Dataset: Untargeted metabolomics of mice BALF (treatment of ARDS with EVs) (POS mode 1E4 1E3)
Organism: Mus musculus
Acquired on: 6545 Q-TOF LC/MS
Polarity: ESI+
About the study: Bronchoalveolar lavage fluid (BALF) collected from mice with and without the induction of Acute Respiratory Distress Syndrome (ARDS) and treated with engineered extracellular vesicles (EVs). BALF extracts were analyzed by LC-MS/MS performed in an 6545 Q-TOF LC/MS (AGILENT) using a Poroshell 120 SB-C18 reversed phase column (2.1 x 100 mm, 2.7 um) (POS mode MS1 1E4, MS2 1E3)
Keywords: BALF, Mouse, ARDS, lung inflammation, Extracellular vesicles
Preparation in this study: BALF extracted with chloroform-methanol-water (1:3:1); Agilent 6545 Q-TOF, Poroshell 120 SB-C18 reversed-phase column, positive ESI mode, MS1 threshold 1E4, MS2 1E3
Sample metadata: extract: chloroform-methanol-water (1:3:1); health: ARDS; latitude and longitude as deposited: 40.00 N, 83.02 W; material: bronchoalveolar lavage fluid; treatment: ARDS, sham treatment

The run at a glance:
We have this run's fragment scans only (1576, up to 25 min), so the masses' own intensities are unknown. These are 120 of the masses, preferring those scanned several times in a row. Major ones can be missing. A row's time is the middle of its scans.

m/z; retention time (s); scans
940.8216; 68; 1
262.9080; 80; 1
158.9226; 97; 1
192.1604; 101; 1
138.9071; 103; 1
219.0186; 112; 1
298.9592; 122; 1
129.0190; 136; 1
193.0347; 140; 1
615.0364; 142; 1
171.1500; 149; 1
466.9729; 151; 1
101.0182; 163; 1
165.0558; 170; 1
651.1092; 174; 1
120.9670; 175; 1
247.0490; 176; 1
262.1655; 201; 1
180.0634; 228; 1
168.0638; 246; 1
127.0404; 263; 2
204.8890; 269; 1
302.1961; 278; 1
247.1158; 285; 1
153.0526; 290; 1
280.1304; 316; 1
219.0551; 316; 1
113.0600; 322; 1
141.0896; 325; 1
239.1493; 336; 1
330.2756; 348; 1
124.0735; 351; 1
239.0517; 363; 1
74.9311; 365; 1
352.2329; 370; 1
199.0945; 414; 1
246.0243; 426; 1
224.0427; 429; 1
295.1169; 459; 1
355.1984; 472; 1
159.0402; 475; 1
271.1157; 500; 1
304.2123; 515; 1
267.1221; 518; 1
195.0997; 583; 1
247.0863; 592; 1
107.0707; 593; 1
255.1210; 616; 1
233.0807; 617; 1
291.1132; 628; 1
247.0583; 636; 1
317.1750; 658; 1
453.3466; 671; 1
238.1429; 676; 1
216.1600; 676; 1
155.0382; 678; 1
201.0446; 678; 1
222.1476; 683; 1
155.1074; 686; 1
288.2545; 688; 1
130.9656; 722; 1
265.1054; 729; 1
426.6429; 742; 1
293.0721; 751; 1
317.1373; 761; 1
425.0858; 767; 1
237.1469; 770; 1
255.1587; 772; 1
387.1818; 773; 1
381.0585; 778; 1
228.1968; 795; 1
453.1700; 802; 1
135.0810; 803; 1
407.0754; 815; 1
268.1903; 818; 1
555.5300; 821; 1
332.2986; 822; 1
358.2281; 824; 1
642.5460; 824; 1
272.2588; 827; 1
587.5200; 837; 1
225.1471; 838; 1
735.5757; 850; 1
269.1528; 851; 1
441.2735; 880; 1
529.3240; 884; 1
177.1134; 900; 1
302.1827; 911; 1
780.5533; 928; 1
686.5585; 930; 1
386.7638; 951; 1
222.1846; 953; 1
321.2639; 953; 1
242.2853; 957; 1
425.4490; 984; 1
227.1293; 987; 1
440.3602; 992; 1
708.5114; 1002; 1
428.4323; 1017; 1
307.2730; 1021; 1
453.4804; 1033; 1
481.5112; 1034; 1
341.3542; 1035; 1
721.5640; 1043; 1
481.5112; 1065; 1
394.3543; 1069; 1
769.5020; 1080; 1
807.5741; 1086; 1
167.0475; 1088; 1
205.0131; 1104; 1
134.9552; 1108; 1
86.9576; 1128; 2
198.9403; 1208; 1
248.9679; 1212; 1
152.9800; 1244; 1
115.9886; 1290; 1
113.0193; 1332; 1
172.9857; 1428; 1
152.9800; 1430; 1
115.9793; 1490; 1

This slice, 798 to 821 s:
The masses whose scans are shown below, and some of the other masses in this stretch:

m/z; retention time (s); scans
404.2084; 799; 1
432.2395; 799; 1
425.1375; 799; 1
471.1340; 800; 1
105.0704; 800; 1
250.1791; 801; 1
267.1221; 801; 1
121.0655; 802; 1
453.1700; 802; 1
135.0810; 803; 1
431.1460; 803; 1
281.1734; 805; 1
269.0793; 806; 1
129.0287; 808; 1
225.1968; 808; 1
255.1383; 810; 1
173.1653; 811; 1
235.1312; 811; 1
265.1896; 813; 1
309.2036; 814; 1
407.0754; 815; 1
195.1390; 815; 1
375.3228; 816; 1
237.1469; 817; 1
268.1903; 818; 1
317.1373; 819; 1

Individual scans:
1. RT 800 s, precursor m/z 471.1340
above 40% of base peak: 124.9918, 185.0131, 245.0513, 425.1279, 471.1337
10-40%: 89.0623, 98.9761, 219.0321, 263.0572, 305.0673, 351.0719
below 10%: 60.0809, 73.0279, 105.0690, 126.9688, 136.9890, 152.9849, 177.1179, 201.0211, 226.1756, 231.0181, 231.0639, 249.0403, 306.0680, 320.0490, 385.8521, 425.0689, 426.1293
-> Neutral losses: CH2O2 to 425.1279. Formula: undetermined. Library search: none.

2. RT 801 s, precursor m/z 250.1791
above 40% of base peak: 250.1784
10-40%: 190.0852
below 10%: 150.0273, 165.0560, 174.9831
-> Tentative composition C13H25NNaO2+. This ion alone may not settle the call.

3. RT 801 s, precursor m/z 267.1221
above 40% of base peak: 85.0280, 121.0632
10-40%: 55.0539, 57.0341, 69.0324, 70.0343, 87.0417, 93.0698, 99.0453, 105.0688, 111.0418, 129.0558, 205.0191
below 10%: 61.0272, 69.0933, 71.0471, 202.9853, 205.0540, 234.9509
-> Neutral losses: C6H10O4 to 121.0632, C6H10O5 to 105.0688. Formula: undetermined. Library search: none.

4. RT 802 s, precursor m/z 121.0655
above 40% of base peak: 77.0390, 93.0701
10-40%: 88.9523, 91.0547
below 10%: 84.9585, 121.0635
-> Ion formula C8H9O+; adduct and structure open. (p = 1.00). Class: Benzene and substituted derivatives.
Peak formulas, by exact mass: 77.0390 = C6H5+; 91.0547 = C7H7+; 93.0701 = C7H9+; 121.0635 = C8H9O+ precursor

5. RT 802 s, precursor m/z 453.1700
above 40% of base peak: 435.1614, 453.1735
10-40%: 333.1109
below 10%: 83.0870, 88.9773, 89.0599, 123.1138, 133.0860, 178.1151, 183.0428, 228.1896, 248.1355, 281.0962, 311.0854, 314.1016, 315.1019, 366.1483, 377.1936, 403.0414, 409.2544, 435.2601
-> Candidate ion formulas, none certain: C21H27ClFN4O4+, score 0.10. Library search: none.

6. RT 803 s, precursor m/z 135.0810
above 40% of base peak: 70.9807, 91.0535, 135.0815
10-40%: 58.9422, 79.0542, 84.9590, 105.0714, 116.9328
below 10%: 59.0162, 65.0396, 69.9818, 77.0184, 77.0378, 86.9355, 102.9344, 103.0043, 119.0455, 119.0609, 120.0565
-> Likely formula C9H10O ([M+H]+, ion C9H11O+).

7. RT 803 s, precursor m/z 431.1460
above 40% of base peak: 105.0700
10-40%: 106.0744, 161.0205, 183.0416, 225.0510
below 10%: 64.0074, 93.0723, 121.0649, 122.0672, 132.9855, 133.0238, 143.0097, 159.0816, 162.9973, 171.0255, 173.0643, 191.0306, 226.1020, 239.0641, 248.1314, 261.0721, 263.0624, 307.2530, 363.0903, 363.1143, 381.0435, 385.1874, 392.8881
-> Formula: undetermined. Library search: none.

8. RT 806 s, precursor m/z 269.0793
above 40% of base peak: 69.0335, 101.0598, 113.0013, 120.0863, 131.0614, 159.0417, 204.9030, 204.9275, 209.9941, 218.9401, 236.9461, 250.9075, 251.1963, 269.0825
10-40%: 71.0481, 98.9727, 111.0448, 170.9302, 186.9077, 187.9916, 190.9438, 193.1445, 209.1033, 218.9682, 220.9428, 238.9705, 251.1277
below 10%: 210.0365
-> Formula: undetermined. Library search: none.

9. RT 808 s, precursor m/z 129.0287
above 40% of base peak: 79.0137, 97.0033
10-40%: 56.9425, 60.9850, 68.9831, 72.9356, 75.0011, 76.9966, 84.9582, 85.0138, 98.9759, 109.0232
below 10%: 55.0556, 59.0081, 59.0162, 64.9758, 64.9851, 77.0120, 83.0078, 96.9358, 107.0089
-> Reads as inorganic or metal-containing ion. A better scan would help confirm this. (p = 0.78)

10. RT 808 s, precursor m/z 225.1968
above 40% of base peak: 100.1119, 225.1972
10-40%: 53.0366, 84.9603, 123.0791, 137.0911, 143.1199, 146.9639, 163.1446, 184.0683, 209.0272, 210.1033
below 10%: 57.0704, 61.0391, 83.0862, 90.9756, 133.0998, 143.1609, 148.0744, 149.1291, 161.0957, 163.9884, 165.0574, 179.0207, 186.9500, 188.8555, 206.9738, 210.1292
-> Tentatively Dicyclohexylurea, O=C(NC1CCCCC1)NC1CCCCC1 (C13H24N2O, [M+H]+).

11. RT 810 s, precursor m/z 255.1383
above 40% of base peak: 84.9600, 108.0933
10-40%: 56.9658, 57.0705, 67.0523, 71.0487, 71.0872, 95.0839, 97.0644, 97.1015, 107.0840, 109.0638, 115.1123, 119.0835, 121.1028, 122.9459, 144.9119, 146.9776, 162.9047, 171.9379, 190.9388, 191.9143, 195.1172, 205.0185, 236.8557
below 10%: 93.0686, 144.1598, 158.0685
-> Neutral losses: C2H4O2 to 195.1172. Formula: undetermined. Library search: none.

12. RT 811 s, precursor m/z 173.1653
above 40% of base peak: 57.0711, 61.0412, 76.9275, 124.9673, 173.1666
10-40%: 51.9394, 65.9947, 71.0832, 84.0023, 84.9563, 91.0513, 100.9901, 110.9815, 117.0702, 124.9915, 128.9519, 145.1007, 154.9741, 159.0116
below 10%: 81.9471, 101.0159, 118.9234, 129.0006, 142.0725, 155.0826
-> Formula: undetermined. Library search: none.

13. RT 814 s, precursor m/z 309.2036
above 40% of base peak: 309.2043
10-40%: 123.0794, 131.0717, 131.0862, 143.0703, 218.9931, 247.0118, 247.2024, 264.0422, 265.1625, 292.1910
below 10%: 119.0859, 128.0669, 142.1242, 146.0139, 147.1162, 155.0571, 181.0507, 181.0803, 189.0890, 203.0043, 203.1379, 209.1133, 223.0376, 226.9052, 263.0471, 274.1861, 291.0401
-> Formula: undetermined. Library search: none.

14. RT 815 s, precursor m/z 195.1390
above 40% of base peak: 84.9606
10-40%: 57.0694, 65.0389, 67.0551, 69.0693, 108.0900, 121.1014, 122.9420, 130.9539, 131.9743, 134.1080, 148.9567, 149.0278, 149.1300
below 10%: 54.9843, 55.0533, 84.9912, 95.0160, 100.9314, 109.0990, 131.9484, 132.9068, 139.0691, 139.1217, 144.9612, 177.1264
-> Tentative composition C12H19O2+. Much of the strong signal is not assigned to this ion.

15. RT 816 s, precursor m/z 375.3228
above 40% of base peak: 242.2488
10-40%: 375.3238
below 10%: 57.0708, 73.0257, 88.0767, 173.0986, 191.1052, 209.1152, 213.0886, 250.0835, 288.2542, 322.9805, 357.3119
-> Candidate ion formulas, none certain: C20H43N2O4+, score 0.82. Top candidate: [M+H]+ of C20H42N2O4. Under C20H43N2O4+: assigned ions: 242.2488 C15H32NO+, 88.0767 C4H10NO+. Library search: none.

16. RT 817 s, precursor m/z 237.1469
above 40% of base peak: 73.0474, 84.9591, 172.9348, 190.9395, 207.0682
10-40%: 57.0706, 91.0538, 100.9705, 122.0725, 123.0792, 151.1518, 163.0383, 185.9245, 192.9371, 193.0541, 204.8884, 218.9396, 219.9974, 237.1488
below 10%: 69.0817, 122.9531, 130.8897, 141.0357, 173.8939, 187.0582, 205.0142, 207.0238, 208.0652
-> Formula: undetermined. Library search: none.

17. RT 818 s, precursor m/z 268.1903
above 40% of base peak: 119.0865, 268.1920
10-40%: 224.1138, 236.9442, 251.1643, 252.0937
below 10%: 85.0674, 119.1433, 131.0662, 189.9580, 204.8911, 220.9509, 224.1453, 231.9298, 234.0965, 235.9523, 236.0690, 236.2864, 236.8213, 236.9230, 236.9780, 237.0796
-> Tentative composition C15H26NO3+. A better scan would help confirm this. (p = 0.88).
Peak formulas, by exact mass: 119.0865 = C9H11+; 251.1643 = C15H23O3+; 268.1920 = C15H26NO3+ precursor

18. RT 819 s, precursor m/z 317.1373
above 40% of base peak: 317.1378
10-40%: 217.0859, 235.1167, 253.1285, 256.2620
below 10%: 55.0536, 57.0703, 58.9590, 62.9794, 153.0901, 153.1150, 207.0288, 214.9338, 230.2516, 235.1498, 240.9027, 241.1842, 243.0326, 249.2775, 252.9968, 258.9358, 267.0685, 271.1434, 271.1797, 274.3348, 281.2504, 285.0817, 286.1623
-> Formula: undetermined. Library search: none.

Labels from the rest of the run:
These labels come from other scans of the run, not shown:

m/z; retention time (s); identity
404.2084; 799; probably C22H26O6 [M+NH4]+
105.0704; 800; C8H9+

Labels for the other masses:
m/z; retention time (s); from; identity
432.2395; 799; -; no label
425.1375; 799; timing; probably [M+K]+ of the molecule that gives 404.2084 (C22H26O6)
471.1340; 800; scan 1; no label
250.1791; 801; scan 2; tentatively C13H25NNaO2+
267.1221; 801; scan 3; no label
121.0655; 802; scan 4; C8H9O+
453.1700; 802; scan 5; no label
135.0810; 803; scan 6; probably C9H10O [M+H]+
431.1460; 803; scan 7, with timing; probably [M+2Na-H]+ of the molecule that gives 404.2084 (C22H26O6)
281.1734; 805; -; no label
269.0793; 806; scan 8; no label
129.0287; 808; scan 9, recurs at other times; probably an inorganic or metal-containing ion (perhaps background, or a peak's tail)
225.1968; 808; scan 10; tentatively Dicyclohexylurea, C13H24N2O [M+H]+, usually a lab contaminant
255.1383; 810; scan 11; no label
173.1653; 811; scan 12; no label
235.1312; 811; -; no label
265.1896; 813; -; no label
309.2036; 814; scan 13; no label
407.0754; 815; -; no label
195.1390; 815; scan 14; tentatively C12H19O2+ (the spectrum may be mixed)
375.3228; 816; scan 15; no label
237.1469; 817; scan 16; no label
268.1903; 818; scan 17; tentatively C15H26NO3+
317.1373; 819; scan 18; no label

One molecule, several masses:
- At 799 s, 3 masses probably come from one molecule, C22H26O6: 404.2084 [M+NH4]+, 425.1375 [M+K]+ and 431.1460 [M+2Na-H]+.